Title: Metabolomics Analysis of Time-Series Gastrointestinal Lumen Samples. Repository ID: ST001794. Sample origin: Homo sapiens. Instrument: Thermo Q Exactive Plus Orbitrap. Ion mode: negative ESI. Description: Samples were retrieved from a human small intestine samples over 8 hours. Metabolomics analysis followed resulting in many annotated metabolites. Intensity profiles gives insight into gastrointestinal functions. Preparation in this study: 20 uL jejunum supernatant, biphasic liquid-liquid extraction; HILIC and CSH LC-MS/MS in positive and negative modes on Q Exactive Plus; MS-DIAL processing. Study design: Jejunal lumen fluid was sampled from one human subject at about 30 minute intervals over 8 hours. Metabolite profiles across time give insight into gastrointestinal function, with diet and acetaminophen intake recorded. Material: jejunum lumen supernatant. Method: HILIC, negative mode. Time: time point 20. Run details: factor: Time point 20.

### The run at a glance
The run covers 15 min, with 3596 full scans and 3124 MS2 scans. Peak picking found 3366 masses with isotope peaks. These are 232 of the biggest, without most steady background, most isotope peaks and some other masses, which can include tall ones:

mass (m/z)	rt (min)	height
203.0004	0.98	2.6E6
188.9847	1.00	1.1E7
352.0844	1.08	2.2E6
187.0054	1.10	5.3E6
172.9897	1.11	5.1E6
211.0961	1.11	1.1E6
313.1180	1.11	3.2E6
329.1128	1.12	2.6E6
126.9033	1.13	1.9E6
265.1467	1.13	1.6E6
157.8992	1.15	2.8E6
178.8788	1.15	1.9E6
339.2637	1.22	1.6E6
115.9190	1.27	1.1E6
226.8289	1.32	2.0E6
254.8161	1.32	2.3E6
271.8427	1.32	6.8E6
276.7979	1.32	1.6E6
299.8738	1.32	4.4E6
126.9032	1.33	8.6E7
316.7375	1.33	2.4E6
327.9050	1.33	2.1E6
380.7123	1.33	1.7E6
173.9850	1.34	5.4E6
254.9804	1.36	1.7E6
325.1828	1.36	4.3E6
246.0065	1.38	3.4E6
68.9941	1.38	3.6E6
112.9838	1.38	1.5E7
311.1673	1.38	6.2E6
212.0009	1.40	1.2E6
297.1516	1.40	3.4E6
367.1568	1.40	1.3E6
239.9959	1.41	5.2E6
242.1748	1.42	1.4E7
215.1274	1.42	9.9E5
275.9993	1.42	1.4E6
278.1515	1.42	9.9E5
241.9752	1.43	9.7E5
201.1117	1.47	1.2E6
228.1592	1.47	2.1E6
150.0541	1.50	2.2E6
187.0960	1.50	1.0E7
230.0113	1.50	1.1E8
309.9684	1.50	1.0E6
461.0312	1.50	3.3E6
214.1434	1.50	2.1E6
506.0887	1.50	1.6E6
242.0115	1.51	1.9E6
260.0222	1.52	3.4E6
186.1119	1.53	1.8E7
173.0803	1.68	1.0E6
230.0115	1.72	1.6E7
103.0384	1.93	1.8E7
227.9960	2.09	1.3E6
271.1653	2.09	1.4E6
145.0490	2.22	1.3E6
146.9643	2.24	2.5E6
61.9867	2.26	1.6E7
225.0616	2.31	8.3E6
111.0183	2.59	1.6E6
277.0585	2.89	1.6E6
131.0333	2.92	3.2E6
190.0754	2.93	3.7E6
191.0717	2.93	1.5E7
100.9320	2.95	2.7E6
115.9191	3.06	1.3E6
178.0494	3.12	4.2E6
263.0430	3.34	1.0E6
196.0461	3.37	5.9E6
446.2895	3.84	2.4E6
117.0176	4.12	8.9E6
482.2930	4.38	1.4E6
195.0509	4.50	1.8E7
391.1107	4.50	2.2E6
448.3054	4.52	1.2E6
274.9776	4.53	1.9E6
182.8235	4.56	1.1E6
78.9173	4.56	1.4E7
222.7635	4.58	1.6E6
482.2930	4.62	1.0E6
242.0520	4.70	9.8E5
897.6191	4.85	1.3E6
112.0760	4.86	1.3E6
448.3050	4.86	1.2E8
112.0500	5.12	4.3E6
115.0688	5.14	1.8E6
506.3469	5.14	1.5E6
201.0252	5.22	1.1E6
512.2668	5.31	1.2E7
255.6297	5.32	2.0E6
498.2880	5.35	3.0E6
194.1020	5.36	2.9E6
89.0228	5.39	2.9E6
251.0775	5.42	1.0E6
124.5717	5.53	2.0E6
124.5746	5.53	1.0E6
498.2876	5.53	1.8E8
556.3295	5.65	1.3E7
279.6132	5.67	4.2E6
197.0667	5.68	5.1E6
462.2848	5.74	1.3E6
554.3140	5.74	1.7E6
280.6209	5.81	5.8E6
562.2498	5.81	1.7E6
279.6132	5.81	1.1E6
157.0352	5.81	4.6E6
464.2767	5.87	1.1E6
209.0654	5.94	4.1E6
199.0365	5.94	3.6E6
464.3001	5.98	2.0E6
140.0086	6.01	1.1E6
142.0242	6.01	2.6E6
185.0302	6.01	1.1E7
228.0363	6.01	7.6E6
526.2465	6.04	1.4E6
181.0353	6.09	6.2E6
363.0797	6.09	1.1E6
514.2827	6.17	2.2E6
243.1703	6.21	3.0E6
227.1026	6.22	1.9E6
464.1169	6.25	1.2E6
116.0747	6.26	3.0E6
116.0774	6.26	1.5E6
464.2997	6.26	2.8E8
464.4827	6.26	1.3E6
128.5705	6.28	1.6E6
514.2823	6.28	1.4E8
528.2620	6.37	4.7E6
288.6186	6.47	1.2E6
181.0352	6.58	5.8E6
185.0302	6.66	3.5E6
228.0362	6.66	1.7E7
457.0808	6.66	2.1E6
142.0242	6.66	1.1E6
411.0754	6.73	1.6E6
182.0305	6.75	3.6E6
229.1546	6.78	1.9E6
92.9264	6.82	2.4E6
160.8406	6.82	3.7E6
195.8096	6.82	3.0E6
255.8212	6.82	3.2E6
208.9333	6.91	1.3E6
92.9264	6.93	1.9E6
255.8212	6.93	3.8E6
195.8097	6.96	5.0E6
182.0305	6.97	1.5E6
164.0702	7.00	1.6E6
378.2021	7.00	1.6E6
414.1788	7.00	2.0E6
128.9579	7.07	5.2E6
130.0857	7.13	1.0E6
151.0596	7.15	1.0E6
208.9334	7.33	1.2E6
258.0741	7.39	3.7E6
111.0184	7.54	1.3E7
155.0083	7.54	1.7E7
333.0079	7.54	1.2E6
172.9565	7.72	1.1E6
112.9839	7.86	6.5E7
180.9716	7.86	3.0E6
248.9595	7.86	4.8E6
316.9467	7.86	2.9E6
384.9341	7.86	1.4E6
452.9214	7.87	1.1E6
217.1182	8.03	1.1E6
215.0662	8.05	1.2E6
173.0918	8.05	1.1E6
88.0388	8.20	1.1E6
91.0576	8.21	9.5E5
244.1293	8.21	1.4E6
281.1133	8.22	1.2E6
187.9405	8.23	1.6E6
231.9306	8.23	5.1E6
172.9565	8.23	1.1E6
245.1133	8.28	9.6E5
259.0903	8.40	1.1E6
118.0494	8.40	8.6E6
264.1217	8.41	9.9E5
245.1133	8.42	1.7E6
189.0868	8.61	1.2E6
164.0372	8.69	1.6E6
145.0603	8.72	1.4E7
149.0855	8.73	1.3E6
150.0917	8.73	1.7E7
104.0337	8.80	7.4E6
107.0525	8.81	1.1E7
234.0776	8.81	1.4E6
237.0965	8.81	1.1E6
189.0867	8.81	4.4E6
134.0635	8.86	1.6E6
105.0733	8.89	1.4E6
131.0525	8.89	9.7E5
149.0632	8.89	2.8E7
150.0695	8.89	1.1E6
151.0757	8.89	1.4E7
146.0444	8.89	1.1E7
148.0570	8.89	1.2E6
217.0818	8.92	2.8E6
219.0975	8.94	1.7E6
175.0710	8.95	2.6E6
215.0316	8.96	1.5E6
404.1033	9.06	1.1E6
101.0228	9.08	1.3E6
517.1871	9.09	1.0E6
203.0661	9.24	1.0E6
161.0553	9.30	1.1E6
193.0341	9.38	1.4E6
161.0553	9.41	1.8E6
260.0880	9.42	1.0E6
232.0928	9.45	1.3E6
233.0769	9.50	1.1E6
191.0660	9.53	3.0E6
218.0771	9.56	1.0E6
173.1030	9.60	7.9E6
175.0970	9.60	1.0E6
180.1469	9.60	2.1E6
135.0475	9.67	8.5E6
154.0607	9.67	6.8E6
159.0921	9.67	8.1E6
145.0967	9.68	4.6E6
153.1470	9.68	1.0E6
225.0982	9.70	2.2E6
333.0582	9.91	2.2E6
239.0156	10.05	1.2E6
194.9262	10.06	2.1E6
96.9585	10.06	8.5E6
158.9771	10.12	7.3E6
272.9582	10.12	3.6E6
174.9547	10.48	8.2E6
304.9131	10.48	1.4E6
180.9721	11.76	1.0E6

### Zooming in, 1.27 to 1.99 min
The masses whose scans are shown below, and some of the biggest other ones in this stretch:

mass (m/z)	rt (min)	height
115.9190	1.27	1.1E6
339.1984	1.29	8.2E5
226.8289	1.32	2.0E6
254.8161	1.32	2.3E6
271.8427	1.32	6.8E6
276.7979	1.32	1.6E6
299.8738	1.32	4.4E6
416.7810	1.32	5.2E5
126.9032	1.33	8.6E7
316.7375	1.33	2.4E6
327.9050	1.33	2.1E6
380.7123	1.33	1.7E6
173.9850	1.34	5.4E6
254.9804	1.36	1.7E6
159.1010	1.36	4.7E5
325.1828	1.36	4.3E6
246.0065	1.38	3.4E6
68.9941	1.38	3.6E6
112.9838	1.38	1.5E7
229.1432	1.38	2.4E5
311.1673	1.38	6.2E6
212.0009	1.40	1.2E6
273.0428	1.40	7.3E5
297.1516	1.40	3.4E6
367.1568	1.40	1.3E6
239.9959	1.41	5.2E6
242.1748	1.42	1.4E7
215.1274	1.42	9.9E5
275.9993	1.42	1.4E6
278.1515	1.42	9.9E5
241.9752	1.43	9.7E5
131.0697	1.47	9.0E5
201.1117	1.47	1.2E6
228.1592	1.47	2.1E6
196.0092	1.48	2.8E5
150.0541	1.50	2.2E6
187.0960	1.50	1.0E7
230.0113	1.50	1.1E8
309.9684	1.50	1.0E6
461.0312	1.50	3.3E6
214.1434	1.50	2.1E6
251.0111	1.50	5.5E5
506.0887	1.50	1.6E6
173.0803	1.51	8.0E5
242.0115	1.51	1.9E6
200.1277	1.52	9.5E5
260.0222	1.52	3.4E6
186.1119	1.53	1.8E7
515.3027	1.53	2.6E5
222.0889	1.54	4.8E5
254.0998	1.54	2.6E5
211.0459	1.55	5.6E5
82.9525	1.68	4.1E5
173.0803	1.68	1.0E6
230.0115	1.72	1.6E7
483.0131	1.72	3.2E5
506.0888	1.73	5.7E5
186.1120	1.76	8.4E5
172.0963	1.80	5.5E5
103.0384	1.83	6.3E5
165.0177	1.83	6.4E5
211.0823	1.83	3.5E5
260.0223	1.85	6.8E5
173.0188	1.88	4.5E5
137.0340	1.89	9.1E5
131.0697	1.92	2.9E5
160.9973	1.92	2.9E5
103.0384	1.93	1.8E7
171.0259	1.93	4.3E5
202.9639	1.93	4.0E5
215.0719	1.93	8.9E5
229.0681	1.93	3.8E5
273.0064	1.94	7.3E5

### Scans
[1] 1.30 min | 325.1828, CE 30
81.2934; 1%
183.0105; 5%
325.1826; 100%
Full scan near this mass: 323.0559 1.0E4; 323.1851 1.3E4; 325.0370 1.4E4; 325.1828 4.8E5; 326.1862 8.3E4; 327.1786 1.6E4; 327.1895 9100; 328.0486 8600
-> C18H29O3S-; most likely C18H30O3S as [M-H]-. No structure assigned. Class: Benzene and substituted derivatives. This scan alone may not settle the call.
Fragment ions:
- 325.1826 precursor
- 183.0105 C8H7O3S-

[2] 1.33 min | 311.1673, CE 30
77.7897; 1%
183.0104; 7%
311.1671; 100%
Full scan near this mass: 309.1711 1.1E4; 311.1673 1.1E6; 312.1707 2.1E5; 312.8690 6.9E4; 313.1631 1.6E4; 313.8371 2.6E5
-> C17H27O3S-; most likely C17H28O3S as [M-H]-. No structure assigned. Class: Benzene and substituted derivatives. This scan alone may not settle the call.
Fragment ions:
- 311.1671 precursor
- 183.0104 C8H7O3S-
Chance of each structure for C17H28O3S [M-H]-:
- 4-undecan-2-ylbenzenesulfonic acid, CCCCCCCCCC(C)c1ccc(S(=O)(=O)O)cc1 (0.17)
- none of these (0.83)

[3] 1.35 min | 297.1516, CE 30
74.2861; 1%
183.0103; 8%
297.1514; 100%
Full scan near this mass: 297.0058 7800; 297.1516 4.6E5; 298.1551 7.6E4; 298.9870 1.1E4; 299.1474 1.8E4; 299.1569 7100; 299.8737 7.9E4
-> C16H25O3S-; most likely C16H26O3S as [M-H]-. No structure assigned. Class: Benzene and substituted derivatives. This scan alone may not settle the call.
Fragment ions:
- 297.1514 precursor
- 183.0103 C8H7O3S-
Chance of each structure for C16H26O3S [M-H]-:
- 4-decan-3-ylbenzenesulfonic acid, CCCCCCCC(CC)c1ccc(S(=O)(=O)O)cc1 (0.17)
- 4-decan-2-ylbenzenesulfonic acid, CCCCCCCCC(C)c1ccc(S(=O)(=O)O)cc1 (0.06)
- 4-decylbenzenesulfonic acid, CCCCCCCCCCc1ccc(S(=O)(=O)O)cc1 (0.04)
- 4-decan-5-ylbenzenesulfonic acid, CCCCCC(CCCC)c1ccc(S(=O)(=O)O)cc1 (0.04)
- C10-LAS, CCCCCCC(CCC)c1ccc(S(=O)(=O)O)cc1 (0.03)
- none of these (0.66)

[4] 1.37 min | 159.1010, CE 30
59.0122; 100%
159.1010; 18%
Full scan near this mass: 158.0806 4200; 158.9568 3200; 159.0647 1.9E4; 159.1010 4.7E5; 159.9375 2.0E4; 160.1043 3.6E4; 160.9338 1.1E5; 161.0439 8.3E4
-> C8H15O3-; most likely C8H16O3 as [M-H]-. No structure assigned.
Fragment ions:
- 159.1010 precursor
- 59.0122 C2H3O2-
Chance of each structure for C8H16O3 [M-H]-:
- 3-Hydroxyoctanoic acid, CCCCCC(O)CC(=O)O (0.21)
- none of these (0.79)

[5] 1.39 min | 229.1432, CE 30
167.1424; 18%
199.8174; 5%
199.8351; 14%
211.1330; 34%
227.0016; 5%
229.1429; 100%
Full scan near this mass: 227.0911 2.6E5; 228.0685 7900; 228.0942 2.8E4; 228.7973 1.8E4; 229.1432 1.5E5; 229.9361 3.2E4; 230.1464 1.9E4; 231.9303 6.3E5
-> Tentatively Dodecanedioic acid, O=C(O)CCCCCCCCCCC(=O)O or a related isomer (C12H22O4, [M-H]-). Class: Fatty Acyls.
Fragment ions:
- 229.1429 precursor
- 211.1330 C12H19O3-
- 167.1424 C11H19O-
Chance of each structure for C12H22O4 [M-H]-:
- Dodecanedioic acid, O=C(O)CCCCCCCCCCC(=O)O (0.48)
- none of these (0.52)

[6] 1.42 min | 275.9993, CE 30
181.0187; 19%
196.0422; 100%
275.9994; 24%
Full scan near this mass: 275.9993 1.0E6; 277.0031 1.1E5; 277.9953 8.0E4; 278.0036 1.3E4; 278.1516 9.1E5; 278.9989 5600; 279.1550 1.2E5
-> C9H10NO5S2-; most likely C9H11NO5S2 as [M-H]-. No structure assigned.
Fragment ions:
- 275.9994 precursor
- 196.0422 C9H10NO2S-

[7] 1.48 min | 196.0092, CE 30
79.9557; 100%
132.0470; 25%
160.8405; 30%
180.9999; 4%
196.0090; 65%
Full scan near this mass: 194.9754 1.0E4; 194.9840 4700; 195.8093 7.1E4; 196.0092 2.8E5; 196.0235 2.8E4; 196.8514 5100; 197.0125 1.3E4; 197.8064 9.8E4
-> C5H10NO3S2-; most likely C5H11NO3S2 as [M-H]-. No structure assigned.
Fragment ions:
- 196.0090 precursor
- 132.0470 C5H10NOS-

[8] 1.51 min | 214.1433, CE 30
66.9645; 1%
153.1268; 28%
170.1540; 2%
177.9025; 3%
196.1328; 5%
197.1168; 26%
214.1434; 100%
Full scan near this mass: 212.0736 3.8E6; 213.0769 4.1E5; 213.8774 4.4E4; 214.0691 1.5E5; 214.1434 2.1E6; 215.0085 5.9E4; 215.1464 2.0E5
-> C11H20NO3-; most likely C11H21NO3 as [M-H]-. No structure assigned. Class: Fatty Acyls.
Fragment ions:
- 214.1434 precursor
- 197.1168 C11H17O3-
- 196.1328 C11H18NO2-
- 170.1540 C10H20NO-
- 153.1268 C10H17O-
Chance of each structure for C11H21NO3 [M-H]-:
- 11-amino-11-oxoundecanoic acid, NC(=O)CCCCCCCCCC(=O)O (in silico) (0.15)
- none of these (0.85)

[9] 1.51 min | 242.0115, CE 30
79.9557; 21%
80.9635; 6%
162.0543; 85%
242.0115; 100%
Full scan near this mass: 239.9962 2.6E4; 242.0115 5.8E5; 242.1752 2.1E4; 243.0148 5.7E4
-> C9H8NO5S-; most likely C9H9NO5S as [M-H]-. No structure assigned.
Fragment ions:
- 242.0115 precursor
- 162.0543 C9H8NO2-
- 80.9635 HO3S-

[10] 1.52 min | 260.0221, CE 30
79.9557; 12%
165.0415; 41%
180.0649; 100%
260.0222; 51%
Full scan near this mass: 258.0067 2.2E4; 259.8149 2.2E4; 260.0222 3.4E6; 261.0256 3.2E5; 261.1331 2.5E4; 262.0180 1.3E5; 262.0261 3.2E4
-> C9H10NO6S-; most likely C9H11NO6S as [M-H]-. No structure assigned.
Fragment ions:
- 260.0222 precursor
- 180.0649 C9H10NO3-
Chance of each structure for C9H11NO6S [M-H]-:
- (4-acetamido-2-methoxyphenyl) hydrogen sulfate, COc1cc(NC(C)=O)ccc1OS(=O)(=O)O (0.33)
- none of these (0.67)

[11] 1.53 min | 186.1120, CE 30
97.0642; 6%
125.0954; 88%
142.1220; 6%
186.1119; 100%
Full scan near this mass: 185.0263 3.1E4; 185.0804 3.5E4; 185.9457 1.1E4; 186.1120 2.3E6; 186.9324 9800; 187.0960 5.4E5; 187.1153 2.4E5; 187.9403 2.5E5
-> Composition C9H16NO3-; not identified further. Class: Fatty Acyls.
Fragment ions:
- 186.1119 precursor
- 142.1220 C8H16NO-
- 125.0954 C8H13O-
- 97.0642 C6H9O-

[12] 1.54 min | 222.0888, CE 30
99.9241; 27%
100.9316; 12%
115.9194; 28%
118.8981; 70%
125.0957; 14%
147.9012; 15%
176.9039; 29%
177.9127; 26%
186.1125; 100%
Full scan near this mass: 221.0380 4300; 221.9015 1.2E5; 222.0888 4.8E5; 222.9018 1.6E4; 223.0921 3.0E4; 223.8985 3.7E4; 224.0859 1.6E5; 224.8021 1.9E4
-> Appears at about the same time as scan 11, and the two masses fit one molecule, C9H17NO3, as [M-H]- there and [M+Cl]- here. The ion is then C9H17ClNO3-.

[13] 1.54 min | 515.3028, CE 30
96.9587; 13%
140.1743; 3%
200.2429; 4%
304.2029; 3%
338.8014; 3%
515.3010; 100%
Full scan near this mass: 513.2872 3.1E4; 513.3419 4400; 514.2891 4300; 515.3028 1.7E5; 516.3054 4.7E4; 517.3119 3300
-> Tentative formulas, best first: C27H47O7S- 0.09.

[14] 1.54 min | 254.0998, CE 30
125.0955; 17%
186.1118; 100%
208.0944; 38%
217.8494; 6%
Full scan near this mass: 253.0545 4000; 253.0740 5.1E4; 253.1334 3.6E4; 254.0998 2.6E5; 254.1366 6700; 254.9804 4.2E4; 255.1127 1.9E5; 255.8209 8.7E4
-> Comes out with scan 11, and together they fit one molecule, C9H17NO3, as [M-H]- there and [M-H+HCOONa]- here. So this ion is probably C10H17NNaO5-.
Fragment ions:
- 208.0944 C9H15NNaO3-
- 186.1118 C9H16NO3-
- 125.0955 C8H13O-

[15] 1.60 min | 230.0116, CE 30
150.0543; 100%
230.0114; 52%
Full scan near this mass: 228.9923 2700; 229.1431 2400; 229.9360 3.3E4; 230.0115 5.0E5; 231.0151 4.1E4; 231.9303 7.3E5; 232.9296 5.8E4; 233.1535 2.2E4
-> [M-H]- of C8H9NO5S: Paracetamol sulfate, CC(=O)Nc1ccc(OS(=O)(=O)O)cc1.
Fragment ions:
- 230.0114 precursor
- 150.0543 C8H8NO2- from *Oc1ccc(NC(C)=O)cc1
Chance of each structure for C8H9NO5S [M-H]-:
- Paracetamol sulfate, CC(=O)Nc1ccc(OS(=O)(=O)O)cc1 (0.96)
- none of these (0.04)

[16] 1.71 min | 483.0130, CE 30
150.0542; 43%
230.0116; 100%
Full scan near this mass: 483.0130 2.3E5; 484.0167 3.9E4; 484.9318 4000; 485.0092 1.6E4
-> Appears at about the same time as scan 15, and together they fit one molecule, C8H9NO5S, as [M-H]- there and [2M+Na-2H]- here. The ion is then C16H16N2NaO10S2-.
Fragment ions:
- 150.0542 C8H8NO2-

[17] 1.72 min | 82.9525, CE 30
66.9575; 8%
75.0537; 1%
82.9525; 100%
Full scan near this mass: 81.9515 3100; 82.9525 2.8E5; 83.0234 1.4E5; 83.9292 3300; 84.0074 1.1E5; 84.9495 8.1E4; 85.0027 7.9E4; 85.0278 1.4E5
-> Likely inorganic or metal-containing ion. This scan alone may not settle the call.

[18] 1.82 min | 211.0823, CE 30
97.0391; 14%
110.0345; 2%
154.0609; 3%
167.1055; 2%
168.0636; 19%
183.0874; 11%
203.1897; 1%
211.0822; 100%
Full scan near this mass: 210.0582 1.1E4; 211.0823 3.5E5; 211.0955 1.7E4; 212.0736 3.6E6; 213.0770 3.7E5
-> C8H11N4O3-; most likely C8H12N4O3 as [M-H]-. No structure assigned.
Fragment ions:
- 211.0822 precursor
- 183.0874 C7H11N4O2-
- 154.0609 C6H8N3O2-
- 110.0345 C4H4N3O-
- 97.0391 C4H5N2O-
Chance of each structure for C8H12N4O3 [M-H]-:
- CN(C=O)c1c(N)n(C)c(=O)n(C)c1=O (0.30)
- 8-hydroxy-1,3,7-trimethyl-8,9-dihydropurine-2,6-dione, CN1c2c(n(C)c(=O)n(C)c2=O)NC1O (0.04)
- none of these (0.66)

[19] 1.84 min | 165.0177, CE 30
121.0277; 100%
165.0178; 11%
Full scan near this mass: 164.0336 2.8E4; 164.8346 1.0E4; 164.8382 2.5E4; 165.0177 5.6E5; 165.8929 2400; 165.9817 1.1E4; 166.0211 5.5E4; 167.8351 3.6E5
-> C8H5O4-; most likely C8H6O4 as [M-H]-. No structure assigned.
Fragment ions:
- 165.0178 precursor
- 121.0277 C7H5O2-

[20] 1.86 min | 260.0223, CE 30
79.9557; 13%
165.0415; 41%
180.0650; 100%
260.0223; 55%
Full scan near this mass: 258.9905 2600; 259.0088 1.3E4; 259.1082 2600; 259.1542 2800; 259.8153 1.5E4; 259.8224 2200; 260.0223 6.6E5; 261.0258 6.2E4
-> C9H10NO6S-; most likely C9H11NO6S as [M-H]-. No structure assigned.
Fragment ions:
- 260.0223 precursor
- 180.0650 C9H10NO3-
Chance of each structure for C9H11NO6S [M-H]-:
- (4-acetamido-2-methoxyphenyl) hydrogen sulfate, COc1cc(NC(C)=O)ccc1OS(=O)(=O)O (0.33)
- none of these (0.67)

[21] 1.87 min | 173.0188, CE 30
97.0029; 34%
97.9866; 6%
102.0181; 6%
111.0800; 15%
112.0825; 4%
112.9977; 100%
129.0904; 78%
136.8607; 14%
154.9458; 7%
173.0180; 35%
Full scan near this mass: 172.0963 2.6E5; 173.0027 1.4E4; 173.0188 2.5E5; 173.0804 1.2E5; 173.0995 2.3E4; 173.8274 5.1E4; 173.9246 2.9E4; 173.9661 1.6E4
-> Tentative composition C5H5N2O5-.
Fragment ions:
- 173.0180 precursor
- 112.9977 C3HN2O3-
- 102.0181 C3H4NO3-
- 97.9866 C3NO3-
- 97.0029 C3HN2O2-

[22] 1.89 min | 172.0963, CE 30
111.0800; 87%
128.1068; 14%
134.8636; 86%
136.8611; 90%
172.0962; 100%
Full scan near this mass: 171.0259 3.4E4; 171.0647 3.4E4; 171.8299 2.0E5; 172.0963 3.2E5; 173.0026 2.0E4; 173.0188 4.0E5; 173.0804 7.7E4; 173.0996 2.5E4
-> Tentative composition C8H14NO3-.

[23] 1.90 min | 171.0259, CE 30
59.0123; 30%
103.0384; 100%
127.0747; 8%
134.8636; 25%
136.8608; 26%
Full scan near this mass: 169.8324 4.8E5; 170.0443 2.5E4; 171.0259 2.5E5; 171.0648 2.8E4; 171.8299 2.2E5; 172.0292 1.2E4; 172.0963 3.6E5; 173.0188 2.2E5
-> Not annotated.

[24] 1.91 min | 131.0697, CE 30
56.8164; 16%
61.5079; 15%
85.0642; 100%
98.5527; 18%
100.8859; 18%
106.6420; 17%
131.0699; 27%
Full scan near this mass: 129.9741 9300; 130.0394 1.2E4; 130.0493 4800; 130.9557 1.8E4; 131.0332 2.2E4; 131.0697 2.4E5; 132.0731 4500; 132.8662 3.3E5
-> Composition C6H11O3-; not identified further. This scan alone may not settle the call.
Fragment ions:
- 131.0699 precursor
- 85.0642 C5H9O-

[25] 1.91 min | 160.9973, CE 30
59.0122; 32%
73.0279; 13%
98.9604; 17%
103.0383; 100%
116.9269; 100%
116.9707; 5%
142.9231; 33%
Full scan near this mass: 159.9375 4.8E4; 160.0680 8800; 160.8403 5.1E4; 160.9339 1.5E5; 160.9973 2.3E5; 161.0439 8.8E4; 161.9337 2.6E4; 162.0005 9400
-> No annotation. The spectrum may be mixed.

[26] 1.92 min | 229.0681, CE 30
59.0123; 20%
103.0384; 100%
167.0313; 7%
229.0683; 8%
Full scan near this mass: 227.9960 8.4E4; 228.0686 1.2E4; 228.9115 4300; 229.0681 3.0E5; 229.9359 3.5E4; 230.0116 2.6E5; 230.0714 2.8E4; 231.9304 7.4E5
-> Not annotated.

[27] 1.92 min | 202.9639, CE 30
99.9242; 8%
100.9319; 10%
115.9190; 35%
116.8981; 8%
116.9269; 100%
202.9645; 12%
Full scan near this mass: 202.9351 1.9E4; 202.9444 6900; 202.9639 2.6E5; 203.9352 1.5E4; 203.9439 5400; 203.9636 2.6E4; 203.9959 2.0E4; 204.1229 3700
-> Likely inorganic or metal-containing ion.

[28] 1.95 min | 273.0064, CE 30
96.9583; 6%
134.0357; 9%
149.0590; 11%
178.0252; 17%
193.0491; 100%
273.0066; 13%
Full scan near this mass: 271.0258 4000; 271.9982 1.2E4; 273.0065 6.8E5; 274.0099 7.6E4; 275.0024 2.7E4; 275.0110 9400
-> C10H9O7S-; most likely C10H10O7S as [M-H]-. No structure assigned. Class: Cinnamic acids and derivatives.
Fragment ions:
- 273.0066 precursor
- 193.0491 C10H9O4-
- 149.0590 C9H9O2-
- 96.9583 HO4S-
Chance of each structure for C10H10O7S [M-H]-:
- ferulic acid 4-sulfate, COc1cc(C=CC(=O)O)ccc1OS(=O)(=O)O (0.48)
- Isoferulic acid 3-sulfate, COc1ccc(C=CC(=O)O)cc1OS(=O)(=O)O (0.09)
- none of these (0.43)

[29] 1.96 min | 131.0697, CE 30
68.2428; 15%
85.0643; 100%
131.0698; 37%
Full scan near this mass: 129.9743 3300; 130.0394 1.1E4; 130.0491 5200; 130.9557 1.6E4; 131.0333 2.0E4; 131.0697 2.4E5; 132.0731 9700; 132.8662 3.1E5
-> Composition C6H11O3-; not identified further. Class: Fatty Acyls. This scan alone may not settle the call.
Fragment ions:
- 131.0698 precursor
- 85.0643 C5H9O-

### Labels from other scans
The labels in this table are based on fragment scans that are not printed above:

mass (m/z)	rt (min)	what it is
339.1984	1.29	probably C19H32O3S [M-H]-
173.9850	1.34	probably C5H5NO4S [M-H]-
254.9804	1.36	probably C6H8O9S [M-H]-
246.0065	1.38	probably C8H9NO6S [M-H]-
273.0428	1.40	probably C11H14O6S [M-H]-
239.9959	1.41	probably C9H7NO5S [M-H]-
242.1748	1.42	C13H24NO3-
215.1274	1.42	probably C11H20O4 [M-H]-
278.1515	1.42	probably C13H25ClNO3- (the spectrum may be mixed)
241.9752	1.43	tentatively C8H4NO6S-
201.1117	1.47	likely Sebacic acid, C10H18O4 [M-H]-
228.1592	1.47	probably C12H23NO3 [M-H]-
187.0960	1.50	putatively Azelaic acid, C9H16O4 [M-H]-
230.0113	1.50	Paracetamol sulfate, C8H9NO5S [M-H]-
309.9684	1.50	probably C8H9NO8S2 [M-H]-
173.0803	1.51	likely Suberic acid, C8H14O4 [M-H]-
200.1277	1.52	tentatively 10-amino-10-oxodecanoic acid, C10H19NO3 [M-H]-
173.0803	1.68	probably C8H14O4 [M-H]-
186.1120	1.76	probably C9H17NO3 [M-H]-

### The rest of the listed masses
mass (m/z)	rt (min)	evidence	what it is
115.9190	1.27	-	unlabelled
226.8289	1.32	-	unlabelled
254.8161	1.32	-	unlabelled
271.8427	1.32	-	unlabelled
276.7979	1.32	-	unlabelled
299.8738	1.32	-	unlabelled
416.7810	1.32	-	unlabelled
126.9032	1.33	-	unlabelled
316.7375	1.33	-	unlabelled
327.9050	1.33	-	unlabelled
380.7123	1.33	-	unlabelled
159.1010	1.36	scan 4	probably C8H16O3 [M-H]-
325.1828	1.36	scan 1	probably C18H30O3S [M-H]-
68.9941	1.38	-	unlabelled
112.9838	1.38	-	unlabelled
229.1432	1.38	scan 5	tentatively Dodecanedioic acid or an isomer, C12H22O4 [M-H]-
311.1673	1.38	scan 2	probably C17H28O3S [M-H]-
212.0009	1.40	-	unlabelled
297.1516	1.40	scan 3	probably C16H26O3S [M-H]-
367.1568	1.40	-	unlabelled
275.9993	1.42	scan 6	probably C9H11NO5S2 [M-H]-
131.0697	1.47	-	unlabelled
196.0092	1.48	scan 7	probably C5H11NO3S2 [M-H]-
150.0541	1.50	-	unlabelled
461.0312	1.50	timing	probably [2M-H]- of the molecule that gives 230.0113 (Paracetamol sulfate)
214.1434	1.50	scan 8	probably C11H21NO3 [M-H]-
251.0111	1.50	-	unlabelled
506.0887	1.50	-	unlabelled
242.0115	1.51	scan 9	probably C9H9NO5S [M-H]-
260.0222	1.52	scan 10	probably C9H11NO6S [M-H]-
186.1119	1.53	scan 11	C9H16NO3-, which with 222.0889 and 254.0998 fits [M-H]- of C9H17NO3
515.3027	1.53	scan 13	unlabelled
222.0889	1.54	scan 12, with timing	probably [M+Cl]- of the molecule that gives 186.1119 (C9H17NO3)
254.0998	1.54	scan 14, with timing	probably [M-H+HCOONa]- of the molecule that gives 186.1119 (C9H17NO3)
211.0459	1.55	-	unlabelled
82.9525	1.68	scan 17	probably an inorganic or metal-containing ion
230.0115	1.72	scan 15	Paracetamol sulfate, C8H9NO5S [M-H]-
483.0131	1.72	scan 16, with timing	probably [2M+Na-2H]- of the molecule that gives 230.0115 (Paracetamol sulfate)
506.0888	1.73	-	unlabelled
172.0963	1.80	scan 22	tentatively C8H14NO3-
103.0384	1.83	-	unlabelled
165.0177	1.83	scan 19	probably C8H6O4 [M-H]-
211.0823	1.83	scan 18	probably C8H12N4O3 [M-H]-
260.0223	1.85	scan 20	probably C9H11NO6S [M-H]-
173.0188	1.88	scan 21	tentatively C5H5N2O5-
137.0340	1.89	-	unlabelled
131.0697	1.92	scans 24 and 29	probably C6H11O3-
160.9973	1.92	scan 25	unlabelled
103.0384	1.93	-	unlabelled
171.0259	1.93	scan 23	unlabelled
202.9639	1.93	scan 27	probably an inorganic or metal-containing ion
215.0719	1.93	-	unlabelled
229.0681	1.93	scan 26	unlabelled
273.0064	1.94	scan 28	probably C10H10O7S [M-H]-

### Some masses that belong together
- At 1.50 min, 2 masses probably come from one molecule, Paracetamol sulfate (C8H9NO5S): 230.0113 [M-H]- and 461.0312 [2M-H]-.
- At 1.53 min, 3 masses probably come from one molecule, C9H17NO3: 186.1119 [M-H]-, 222.0889 [M+Cl]- and 254.0998 [M-H+HCOONa]-.
- At 1.72 min, 2 masses probably come from one molecule, Paracetamol sulfate (C8H9NO5S): 230.0115 [M-H]- and 483.0131 [2M+Na-2H]-.